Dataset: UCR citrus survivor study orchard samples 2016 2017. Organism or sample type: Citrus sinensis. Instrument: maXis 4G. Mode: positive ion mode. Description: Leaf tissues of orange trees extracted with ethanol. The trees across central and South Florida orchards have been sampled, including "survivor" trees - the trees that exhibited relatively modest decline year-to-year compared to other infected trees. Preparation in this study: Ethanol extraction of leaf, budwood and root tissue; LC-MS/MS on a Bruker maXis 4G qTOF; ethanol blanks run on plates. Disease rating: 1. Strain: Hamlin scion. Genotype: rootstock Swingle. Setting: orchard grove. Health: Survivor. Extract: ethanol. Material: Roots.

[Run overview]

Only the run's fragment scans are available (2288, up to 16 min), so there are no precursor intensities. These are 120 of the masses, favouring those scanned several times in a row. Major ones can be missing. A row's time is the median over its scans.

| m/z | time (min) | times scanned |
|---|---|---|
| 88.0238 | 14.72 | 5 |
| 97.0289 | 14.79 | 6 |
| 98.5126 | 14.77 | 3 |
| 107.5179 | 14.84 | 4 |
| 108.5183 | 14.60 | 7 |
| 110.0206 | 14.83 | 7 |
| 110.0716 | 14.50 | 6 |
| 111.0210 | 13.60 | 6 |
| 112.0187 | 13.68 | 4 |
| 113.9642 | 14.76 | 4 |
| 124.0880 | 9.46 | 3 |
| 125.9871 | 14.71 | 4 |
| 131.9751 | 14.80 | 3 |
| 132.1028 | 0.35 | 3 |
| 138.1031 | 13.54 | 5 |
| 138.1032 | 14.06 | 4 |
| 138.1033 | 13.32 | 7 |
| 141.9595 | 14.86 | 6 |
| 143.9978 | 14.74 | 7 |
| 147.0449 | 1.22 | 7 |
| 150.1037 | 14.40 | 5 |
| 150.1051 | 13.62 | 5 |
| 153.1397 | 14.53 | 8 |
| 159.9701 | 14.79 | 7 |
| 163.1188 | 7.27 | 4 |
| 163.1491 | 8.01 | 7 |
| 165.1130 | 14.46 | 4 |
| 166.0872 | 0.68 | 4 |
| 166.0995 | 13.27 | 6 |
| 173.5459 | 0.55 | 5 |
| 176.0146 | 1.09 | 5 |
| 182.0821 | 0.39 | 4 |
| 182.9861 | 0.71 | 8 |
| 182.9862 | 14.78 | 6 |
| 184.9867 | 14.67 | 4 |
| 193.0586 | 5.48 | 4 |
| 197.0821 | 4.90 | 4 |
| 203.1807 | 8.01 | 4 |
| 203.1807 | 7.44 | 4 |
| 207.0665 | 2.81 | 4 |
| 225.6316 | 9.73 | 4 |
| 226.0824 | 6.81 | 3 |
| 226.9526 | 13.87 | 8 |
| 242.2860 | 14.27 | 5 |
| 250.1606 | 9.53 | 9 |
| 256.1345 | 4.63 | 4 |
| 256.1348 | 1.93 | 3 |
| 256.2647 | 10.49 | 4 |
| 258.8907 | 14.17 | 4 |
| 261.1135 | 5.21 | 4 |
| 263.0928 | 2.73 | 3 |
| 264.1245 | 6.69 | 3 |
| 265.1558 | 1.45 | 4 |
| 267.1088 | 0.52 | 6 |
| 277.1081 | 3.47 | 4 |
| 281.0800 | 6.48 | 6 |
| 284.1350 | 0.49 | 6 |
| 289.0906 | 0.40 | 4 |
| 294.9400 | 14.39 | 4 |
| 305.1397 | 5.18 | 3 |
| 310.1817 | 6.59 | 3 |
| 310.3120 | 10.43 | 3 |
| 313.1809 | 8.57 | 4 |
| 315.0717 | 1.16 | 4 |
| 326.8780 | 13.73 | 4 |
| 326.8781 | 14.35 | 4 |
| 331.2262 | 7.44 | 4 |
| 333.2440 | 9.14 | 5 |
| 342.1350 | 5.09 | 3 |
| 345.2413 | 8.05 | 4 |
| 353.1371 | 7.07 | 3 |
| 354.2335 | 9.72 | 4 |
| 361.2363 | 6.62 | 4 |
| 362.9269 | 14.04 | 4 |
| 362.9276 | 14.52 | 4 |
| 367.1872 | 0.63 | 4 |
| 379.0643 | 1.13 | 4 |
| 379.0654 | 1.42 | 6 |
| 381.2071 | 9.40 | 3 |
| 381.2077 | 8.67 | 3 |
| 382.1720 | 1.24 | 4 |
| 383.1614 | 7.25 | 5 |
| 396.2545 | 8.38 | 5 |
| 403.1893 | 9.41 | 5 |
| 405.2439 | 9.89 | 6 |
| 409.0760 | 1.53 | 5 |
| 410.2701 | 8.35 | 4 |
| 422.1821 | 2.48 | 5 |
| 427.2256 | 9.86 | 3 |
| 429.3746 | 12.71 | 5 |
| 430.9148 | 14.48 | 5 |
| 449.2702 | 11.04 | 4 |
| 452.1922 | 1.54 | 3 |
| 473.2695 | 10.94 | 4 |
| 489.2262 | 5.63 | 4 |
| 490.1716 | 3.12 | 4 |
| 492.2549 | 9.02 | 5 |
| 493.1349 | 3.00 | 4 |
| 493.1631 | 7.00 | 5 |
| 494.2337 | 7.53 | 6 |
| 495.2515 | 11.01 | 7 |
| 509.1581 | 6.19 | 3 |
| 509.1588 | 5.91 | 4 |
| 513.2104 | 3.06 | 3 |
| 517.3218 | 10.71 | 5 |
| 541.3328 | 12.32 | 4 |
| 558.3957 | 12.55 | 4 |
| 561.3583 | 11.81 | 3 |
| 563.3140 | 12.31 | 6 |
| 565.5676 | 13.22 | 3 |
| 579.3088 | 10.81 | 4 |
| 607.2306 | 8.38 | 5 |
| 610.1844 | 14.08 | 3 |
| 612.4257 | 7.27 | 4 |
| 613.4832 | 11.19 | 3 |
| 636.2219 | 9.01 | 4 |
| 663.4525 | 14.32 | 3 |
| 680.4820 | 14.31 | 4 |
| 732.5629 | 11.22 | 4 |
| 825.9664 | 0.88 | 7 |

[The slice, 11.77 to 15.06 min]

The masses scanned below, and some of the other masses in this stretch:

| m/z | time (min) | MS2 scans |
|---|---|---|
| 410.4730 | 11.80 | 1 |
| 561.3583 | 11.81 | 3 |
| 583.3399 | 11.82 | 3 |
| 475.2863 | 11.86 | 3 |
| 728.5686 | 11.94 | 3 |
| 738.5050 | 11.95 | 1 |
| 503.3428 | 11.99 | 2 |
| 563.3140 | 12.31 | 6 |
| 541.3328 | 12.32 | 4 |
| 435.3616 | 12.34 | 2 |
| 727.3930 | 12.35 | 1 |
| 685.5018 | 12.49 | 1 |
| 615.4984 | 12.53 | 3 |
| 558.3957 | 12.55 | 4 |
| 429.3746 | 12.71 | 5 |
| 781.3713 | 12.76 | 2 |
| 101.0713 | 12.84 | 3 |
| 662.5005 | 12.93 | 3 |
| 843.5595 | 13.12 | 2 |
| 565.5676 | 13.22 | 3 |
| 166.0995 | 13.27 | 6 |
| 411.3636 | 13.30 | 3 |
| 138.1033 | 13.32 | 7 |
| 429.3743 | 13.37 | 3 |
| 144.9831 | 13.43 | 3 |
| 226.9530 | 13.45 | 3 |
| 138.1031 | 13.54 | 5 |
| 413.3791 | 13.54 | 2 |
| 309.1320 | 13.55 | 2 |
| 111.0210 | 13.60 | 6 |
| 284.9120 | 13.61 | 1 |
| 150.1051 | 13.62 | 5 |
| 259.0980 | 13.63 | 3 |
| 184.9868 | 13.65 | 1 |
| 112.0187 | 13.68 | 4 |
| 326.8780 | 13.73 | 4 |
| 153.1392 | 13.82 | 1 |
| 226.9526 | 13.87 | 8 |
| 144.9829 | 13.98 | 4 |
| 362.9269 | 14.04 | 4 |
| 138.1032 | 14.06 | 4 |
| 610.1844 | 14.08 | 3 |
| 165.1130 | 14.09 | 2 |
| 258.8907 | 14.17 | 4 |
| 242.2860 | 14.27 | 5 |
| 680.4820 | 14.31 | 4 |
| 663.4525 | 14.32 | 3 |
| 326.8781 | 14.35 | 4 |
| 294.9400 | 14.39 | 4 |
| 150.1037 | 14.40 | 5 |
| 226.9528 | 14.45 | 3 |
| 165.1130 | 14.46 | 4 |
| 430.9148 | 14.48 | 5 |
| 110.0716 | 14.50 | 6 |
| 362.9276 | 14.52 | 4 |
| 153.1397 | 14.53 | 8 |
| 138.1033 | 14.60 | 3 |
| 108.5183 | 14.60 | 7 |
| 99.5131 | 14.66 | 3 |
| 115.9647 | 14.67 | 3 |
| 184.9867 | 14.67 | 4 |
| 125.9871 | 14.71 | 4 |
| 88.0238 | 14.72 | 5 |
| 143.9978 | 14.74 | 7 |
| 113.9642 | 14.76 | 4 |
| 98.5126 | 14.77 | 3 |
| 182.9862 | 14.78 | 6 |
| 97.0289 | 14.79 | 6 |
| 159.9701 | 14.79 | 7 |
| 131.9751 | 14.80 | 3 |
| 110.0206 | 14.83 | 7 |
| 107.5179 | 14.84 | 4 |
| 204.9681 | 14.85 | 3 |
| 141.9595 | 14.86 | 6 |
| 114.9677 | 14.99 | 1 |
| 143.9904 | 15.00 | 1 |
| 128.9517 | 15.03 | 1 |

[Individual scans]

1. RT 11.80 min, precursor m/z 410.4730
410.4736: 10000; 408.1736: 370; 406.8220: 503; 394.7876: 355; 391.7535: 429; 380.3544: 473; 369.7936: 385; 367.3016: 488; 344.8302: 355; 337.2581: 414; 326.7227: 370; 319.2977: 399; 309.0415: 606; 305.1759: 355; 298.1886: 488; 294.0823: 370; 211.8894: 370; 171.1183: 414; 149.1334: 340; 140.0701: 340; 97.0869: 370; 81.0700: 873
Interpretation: Low-mass fragments fit 149.1334 C11H17+, 81.0700 C6H9+.

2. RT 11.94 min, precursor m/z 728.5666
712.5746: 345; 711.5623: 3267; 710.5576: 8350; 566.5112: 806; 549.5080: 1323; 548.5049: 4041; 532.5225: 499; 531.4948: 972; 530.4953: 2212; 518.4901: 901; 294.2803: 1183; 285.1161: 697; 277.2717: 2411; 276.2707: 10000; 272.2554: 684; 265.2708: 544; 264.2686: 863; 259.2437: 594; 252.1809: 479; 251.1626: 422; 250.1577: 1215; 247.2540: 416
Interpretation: [M+H]+ of HexCer 35:2;O3, C41H77NO9. Estimated probability 0.94.
Peak formulas, by exact mass: 250.1577 C18H20N+ | 252.1809 C11H26NO5+ | 259.2437 C19H31+ | 264.2686 C18H34N+ | 276.2707 C19H34N+ | 285.1161 C10H21O9+ | 294.2803 C19H36NO+ | 518.4901 C34H64NO2+ | 530.4953 C35H64NO2+ (C6H14O7 lost) | 548.5049 C35H66NO3+ (C6H12O6 lost) | 566.5112 C35H68NO4+ (C6H10O5 lost) | 710.5576 C41H76NO8+ (H2O lost)

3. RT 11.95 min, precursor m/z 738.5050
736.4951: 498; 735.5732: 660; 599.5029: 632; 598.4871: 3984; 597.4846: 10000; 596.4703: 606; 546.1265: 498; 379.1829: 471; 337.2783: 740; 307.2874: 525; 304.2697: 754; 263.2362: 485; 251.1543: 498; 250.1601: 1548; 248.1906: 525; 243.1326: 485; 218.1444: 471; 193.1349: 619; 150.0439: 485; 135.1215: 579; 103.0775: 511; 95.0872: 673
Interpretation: phosphatidylethanolamine; PE 36:5; C41H72NO8P; [M+H]+.
Peak formulas, by exact mass: 250.1601 C18H20N+ | 263.2362 C18H31O+ | 599.5029 C39H67O4+ (C2H6NO4P lost)

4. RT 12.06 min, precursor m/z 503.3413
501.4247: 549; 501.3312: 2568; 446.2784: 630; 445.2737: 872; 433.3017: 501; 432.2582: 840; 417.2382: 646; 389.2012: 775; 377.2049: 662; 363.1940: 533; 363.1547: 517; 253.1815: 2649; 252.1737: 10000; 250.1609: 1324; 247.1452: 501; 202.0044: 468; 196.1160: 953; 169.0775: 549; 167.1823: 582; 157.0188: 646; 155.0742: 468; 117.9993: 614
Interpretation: Ion formula probably C36H43N2+. Estimated probability 0.65.
Peak formulas, by exact mass: 250.1609 C18H20N+ | 252.1737 C18H22N+ | 389.2012 C28H25N2+ (C8H18 lost)

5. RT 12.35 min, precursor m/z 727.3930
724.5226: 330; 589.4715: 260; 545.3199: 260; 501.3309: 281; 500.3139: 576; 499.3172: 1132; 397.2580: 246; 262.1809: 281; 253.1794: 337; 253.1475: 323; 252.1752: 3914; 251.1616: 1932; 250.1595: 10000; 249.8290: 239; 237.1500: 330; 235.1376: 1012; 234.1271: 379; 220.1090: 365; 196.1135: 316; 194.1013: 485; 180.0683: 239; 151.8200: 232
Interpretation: Tentative formulas, best first: C44H59N2O3S2+ 0.12.

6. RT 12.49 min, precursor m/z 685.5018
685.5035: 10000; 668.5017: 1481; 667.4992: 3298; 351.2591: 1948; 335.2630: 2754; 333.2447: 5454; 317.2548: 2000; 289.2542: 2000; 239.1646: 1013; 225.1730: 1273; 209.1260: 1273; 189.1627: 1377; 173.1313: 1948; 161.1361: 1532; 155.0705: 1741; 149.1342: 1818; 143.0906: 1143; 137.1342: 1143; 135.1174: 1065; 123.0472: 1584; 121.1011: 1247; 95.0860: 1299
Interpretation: Low-mass fragments fit 135.1174 C10H15+, 121.1011 C9H13+, 95.0860 C7H11+.

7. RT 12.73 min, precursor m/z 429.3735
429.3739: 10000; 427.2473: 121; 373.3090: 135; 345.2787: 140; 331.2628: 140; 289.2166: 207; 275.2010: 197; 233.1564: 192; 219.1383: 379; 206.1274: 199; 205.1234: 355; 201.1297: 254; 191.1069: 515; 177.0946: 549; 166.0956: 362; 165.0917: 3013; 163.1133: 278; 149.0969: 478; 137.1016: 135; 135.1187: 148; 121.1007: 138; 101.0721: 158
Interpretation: Composition C29H49O2+; not identified further. Estimated probability 0.99.
Peak formulas, by exact mass: 121.1007 C9H13+ | 149.0969 C10H13O+ | 165.0917 C10H13O2+ | 191.1069 C12H15O2+ | 205.1234 C13H17O2+ | 219.1383 C14H19O2+ | 275.2010 C18H27O2+ (C11H22 lost) | 289.2166 C19H29O2+ (C10H20 lost) | 331.2628 C22H35O2+ (C7H14 lost) | 345.2787 C23H37O2+ (C6H12 lost) | 373.3090 C25H41O2+ (C4H8 lost) | 429.3739 precursor

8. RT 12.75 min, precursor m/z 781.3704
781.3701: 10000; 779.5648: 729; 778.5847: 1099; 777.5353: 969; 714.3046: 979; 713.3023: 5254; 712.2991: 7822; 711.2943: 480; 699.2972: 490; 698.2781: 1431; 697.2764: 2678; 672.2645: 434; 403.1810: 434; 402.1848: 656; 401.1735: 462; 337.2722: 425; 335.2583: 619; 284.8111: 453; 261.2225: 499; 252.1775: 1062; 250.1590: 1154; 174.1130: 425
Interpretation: Ion C48H54NaO8+, likely [M+Na]+ of C48H54O8; structure open. This scan alone may not settle the call. Estimated probability 0.85.
Peak formulas, by exact mass: 261.2225 C18H29O+ | 335.2583 C21H35O3+ | 697.2764 C42H42NaO8+ (C6H12 lost) | 711.2943 C43H44NaO8+ (C5H10 lost) | 713.3023 C43H46NaO8+ (C5H8 lost) | 781.3701 precursor
Candidates for C48H54O8 [M+Na]+, with the chance of each: Marshdimerin, C=CC(C)(C)Oc1c2c(c(Oc3c4c(c(C(C)(C)C=C)c5oc(=O)c(C(C)(C)C=C)cc35)OC(C)(C)C=C4)c3oc(=O)c(C(C)(C)C=C)cc13)OC(C)(C)C=C2 (0.19) | not listed (0.81)

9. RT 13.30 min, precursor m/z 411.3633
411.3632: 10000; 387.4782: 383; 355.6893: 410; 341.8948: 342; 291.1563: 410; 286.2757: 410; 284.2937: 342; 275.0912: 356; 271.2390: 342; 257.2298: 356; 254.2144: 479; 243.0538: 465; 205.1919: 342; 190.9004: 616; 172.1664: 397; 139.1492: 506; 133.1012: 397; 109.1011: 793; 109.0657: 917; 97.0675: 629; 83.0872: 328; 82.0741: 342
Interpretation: Ion formula probably C29H47O+. This ion alone may not settle the call.

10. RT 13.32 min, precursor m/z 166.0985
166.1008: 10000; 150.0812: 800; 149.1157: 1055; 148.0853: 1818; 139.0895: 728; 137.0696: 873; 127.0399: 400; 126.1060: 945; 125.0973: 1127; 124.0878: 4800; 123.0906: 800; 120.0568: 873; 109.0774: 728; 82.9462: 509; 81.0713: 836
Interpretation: Tentative formulas, best first: C8H12N3O+ 0.30. Losses from the precursor: C2H2O to 124.0878, C2H6O to 120.0568. Low-mass fragments fit 125.0973 C8H13O+.

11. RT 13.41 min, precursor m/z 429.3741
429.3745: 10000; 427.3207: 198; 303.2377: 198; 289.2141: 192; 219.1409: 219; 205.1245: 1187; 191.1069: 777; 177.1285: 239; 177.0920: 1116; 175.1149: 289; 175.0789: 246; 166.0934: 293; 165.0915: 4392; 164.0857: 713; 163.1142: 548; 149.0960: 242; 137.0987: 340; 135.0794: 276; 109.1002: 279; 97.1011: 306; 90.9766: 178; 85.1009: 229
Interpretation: Composition C29H49O2+; not identified further. Estimated probability 0.99. Likely class: Prenol lipids.
Peak formulas, by exact mass: 85.1009 C6H13+ | 97.1011 C7H13+ | 109.1002 C8H13+ | 135.0794 C9H11O+ | 149.0960 C10H13O+ | 165.0915 C10H13O2+ | 177.0920 C11H13O2+ | 177.1285 C12H17O+ | 191.1069 C12H15O2+ | 289.2141 C19H29O2+ (C10H20 lost) | 429.3745 precursor
Candidates, with the chance of each: Cc1c(C)c2c(c(C)c1O)C=CC(C)(CCCC(C)CCCC(C)CCCC(C)C)O2 as [M+H]+ (0.12) | Tocopherylquinone, CC1=C(C)C(=O)C(CCC(C)(O)CCCC(C)CCCC(C)CCCC(C)C)=C(C)C1=O as [M+H-H2O]+ (0.09) | Cc1c(C)c2c(c(C)c1O)CCC(C)(CCCC(C)CCCC(C)CCCC(C)(C)O)O2 as [M+H-H2O]+ (0.04) | 13-hydroxy-alpha-tocopherol, Cc1c(C)c2c(c(C)c1O)CCC(C)(CCCC(C)CCCC(C)CCCC(C)CO)O2 as [M+H-H2O]+ (0.03) | not listed (0.72)

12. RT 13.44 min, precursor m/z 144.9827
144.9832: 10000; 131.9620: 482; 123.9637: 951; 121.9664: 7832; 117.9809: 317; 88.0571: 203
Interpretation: Reads as inorganic or metal-containing ion. Estimated probability 0.80.

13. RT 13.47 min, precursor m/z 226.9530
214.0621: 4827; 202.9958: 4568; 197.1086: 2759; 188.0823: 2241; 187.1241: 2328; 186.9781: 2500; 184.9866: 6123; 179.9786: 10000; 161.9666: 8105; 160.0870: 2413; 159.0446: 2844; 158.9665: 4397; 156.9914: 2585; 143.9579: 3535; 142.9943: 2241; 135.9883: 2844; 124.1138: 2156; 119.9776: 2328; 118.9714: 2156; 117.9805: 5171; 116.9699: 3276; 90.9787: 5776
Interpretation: Reads as salt cluster ion. This scan alone may not settle the call. Estimated probability 0.77.

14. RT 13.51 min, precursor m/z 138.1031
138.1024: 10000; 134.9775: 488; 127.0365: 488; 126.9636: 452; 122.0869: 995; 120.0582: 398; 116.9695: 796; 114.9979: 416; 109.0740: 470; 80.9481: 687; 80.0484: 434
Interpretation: Ion formula probably C7H12N3+. This scan alone may not settle the call.

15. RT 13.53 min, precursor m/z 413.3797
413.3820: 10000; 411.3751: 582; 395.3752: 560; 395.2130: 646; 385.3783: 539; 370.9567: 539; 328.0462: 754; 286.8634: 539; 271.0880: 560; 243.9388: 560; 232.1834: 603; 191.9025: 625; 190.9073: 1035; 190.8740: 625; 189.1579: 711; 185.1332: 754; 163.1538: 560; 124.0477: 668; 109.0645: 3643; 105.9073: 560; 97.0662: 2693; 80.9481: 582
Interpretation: Low-mass fragments fit 163.1538 C6H19N4O+.

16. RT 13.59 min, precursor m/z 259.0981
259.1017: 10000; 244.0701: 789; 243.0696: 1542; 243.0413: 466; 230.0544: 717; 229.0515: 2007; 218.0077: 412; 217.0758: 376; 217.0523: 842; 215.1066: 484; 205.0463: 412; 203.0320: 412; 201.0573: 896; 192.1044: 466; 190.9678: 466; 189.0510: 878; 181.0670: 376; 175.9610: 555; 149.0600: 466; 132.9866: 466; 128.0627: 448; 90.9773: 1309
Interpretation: Losses from the precursor: C3H6 to 217.0523, CO2 to 215.1066.

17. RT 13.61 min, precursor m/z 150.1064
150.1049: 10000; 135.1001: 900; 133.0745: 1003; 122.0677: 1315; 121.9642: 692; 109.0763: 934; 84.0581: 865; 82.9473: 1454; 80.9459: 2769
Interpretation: No confident match or formula.

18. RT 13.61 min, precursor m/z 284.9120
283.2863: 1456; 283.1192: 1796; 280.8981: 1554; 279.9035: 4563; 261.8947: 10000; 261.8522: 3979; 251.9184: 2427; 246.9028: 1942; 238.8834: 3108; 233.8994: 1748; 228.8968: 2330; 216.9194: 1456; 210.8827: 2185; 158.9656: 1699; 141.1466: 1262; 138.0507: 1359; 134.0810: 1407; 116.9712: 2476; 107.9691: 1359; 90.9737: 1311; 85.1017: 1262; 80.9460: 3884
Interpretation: Not annotated.

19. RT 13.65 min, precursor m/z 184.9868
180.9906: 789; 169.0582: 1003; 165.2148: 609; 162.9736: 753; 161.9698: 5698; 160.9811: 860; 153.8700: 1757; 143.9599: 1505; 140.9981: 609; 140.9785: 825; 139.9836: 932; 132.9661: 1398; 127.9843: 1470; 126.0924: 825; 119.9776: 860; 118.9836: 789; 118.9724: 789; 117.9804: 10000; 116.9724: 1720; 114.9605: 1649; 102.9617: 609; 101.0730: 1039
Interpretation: Reads as inorganic or metal-containing ion. Estimated probability 0.80.

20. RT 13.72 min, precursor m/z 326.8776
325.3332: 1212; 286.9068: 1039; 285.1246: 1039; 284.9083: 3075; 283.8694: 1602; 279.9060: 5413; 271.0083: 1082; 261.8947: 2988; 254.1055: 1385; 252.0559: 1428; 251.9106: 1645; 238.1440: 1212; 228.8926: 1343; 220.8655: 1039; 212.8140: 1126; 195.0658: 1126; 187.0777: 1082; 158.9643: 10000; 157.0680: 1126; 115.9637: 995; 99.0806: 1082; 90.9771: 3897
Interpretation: Reads as inorganic or metal-containing ion. This scan alone may not settle the call. Estimated probability 0.64.

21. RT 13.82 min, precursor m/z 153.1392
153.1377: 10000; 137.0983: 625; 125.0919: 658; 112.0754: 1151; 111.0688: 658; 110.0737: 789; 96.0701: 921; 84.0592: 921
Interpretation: Ion formula probably C9H17N2+. This scan alone may not settle the call.

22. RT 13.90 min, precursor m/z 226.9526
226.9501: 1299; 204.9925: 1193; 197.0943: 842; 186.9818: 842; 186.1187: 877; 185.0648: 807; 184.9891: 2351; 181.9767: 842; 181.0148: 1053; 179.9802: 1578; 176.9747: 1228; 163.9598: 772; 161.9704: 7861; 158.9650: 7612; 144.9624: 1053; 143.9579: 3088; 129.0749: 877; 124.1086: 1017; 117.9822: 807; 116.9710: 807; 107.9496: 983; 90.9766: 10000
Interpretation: Reads as salt cluster ion. Estimated probability 0.80.

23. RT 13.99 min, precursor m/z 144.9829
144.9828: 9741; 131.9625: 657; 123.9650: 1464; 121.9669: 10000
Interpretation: Reads as inorganic or metal-containing ion. Estimated probability 0.80.

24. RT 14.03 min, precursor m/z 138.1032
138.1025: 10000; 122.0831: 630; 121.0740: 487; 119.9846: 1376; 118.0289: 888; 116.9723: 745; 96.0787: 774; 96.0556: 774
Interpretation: Ion C7H12N3+, likely [M+H]+ of C7H11N3; structure open.

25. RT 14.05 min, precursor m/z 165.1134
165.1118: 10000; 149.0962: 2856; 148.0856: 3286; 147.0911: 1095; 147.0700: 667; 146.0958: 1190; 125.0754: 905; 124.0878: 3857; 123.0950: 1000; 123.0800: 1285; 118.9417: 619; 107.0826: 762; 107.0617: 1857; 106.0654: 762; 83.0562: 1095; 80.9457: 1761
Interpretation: Ion formula probably C8H13N4+.

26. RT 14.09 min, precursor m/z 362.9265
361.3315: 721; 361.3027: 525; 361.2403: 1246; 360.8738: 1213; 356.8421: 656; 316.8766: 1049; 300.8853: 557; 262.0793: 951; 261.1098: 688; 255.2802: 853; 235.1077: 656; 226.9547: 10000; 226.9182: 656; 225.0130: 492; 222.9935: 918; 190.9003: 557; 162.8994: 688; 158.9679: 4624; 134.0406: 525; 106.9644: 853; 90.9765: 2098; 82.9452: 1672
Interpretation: Reads as salt cluster ion. This scan alone may not settle the call. Estimated probability 0.78.

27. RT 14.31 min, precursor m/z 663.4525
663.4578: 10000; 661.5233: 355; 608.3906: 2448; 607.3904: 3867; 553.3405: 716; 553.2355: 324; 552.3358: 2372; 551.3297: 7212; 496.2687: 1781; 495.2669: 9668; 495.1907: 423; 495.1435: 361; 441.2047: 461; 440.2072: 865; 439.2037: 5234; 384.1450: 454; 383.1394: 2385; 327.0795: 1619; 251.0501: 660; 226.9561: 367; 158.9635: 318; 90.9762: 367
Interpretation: Tris(2,4-di-tert-butylphenyl)phosphate, C42H63O4P, [M+H]+, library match (level 2). SMILES CC(C)(C)c1ccc(OP(=O)(Oc2ccc(C(C)(C)C)cc2C(C)(C)C)Oc2ccc(C(C)(C)C)cc2C(C)(C)C)c(C(C)(C)C)c1. Class: Organic acids and derivatives / Organic phosphoric acids and derivatives.
Peak formulas, by exact mass: 383.1394 C22H24O4P+ | 439.2037 C26H32O4P+ | 495.2669 C30H40O4P+ (C12H24 lost) | 551.3297 C34H48O4P+ (C8H16 lost) | 607.3904 C38H56O4P+ (C4H8 lost) | 663.4578 precursor

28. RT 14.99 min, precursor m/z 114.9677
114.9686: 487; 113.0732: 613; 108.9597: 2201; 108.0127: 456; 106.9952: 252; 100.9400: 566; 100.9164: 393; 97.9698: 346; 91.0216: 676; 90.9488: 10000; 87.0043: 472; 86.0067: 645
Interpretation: Reads as inorganic or metal-containing ion. Estimated probability 0.80.

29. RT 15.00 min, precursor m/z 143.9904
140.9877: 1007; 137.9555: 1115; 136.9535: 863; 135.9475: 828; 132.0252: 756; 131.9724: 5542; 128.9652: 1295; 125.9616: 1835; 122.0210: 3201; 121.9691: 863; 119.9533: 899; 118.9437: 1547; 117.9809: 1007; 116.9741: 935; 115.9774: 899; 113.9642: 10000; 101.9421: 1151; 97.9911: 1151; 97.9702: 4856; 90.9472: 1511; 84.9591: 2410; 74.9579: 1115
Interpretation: Reads as inorganic or metal-containing ion. This scan alone may not settle the call. Estimated probability 0.74.

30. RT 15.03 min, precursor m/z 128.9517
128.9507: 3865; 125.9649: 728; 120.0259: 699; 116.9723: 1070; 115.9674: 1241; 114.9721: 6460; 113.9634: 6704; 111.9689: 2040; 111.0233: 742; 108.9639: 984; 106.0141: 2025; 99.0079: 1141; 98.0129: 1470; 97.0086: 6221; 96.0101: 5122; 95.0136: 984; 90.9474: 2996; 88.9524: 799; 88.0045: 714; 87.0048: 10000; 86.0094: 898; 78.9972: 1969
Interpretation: Not annotated.

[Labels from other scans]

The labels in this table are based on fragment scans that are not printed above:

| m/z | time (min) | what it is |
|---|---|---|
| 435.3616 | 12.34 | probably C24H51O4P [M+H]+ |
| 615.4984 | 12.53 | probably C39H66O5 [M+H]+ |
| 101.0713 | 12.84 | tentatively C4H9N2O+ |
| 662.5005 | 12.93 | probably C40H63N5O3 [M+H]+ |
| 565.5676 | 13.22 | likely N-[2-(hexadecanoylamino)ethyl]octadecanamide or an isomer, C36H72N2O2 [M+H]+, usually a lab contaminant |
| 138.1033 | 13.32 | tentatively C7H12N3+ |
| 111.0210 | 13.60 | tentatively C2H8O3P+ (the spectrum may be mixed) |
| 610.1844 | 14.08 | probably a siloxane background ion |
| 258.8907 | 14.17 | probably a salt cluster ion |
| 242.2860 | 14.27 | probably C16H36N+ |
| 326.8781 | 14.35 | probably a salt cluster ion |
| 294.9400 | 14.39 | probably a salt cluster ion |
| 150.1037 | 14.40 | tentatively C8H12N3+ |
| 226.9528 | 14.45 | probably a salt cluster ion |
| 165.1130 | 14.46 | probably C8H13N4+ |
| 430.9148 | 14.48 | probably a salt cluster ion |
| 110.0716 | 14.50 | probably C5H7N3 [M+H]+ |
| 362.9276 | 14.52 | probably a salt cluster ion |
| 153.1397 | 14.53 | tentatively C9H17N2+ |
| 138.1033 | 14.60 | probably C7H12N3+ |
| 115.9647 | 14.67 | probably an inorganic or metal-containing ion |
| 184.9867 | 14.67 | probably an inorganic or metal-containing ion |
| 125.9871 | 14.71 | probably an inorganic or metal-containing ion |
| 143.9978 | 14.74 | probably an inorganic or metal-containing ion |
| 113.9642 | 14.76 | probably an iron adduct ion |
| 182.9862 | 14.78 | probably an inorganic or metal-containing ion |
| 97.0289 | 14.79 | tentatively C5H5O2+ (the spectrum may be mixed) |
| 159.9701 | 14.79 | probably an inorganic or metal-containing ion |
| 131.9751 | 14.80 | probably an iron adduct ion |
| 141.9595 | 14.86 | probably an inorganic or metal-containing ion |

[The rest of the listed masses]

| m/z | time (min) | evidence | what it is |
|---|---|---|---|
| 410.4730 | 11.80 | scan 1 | not assigned |
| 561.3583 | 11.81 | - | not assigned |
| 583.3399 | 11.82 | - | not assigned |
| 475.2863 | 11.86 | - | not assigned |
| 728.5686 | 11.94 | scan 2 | HexCer 35:2;O3, C41H77NO9 [M+H]+ |
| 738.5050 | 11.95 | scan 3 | PE 36:5, C41H72NO8P [M+H]+ |
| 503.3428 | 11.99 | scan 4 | tentatively C36H43N2+ |
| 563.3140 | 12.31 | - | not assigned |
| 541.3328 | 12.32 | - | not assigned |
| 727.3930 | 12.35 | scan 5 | not assigned |
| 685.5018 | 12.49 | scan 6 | not assigned |
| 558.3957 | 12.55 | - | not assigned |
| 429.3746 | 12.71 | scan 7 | C29H49O2+ |
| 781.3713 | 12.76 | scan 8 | probably C48H54O8 [M+Na]+ |
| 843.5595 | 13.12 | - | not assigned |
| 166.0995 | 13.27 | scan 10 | not assigned |
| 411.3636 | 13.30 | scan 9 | tentatively C29H47O+ |
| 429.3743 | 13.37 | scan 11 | C29H49O2+ |
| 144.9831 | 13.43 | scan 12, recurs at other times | probably an inorganic or metal-containing ion (perhaps background, or a peak's tail) |
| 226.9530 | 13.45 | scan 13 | probably a salt cluster ion |
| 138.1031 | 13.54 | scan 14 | tentatively C7H12N3+ |
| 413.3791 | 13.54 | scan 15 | not assigned |
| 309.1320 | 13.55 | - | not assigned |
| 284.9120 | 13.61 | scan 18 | not assigned |
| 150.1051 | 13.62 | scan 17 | not assigned |
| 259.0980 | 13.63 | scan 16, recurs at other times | not assigned (perhaps background, or a peak's tail) |
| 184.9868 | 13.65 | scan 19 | probably an inorganic or metal-containing ion |
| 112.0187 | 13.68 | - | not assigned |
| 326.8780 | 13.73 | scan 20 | probably an inorganic or metal-containing ion |
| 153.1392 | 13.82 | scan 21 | tentatively C9H17N2+ |
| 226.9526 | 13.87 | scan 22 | probably a salt cluster ion |
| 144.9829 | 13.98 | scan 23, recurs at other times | probably an inorganic or metal-containing ion (perhaps background, or a peak's tail) |
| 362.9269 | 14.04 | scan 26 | probably a salt cluster ion |
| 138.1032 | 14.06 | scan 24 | probably C7H11N3 [M+H]+ |
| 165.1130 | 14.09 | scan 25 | tentatively C8H13N4+ |
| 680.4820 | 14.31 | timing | probably [M+NH4]+ of the molecule that gives 663.4525 (putatively Tris(2,4-di-tert-butylphenyl)phosphate), usually a lab contaminant |
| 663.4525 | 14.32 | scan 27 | putatively Tris(2,4-di-tert-butylphenyl)phosphate, C42H63O4P [M+H]+, usually a lab contaminant |
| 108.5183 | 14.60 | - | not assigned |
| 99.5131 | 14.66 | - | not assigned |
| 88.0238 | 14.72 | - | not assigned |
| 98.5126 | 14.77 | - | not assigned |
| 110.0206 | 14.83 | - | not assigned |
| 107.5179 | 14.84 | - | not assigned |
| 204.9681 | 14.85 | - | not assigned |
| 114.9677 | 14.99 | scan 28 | probably an inorganic or metal-containing ion |
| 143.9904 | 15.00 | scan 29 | probably an inorganic or metal-containing ion |
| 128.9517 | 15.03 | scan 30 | not assigned |

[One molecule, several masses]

- At 14.32 min, 2 masses probably come from one molecule, putatively Tris(2,4-di-tert-butylphenyl)phosphate (C42H63O4P), usually a lab contaminant: 663.4525 [M+H]+ and 680.4820 [M+NH4]+.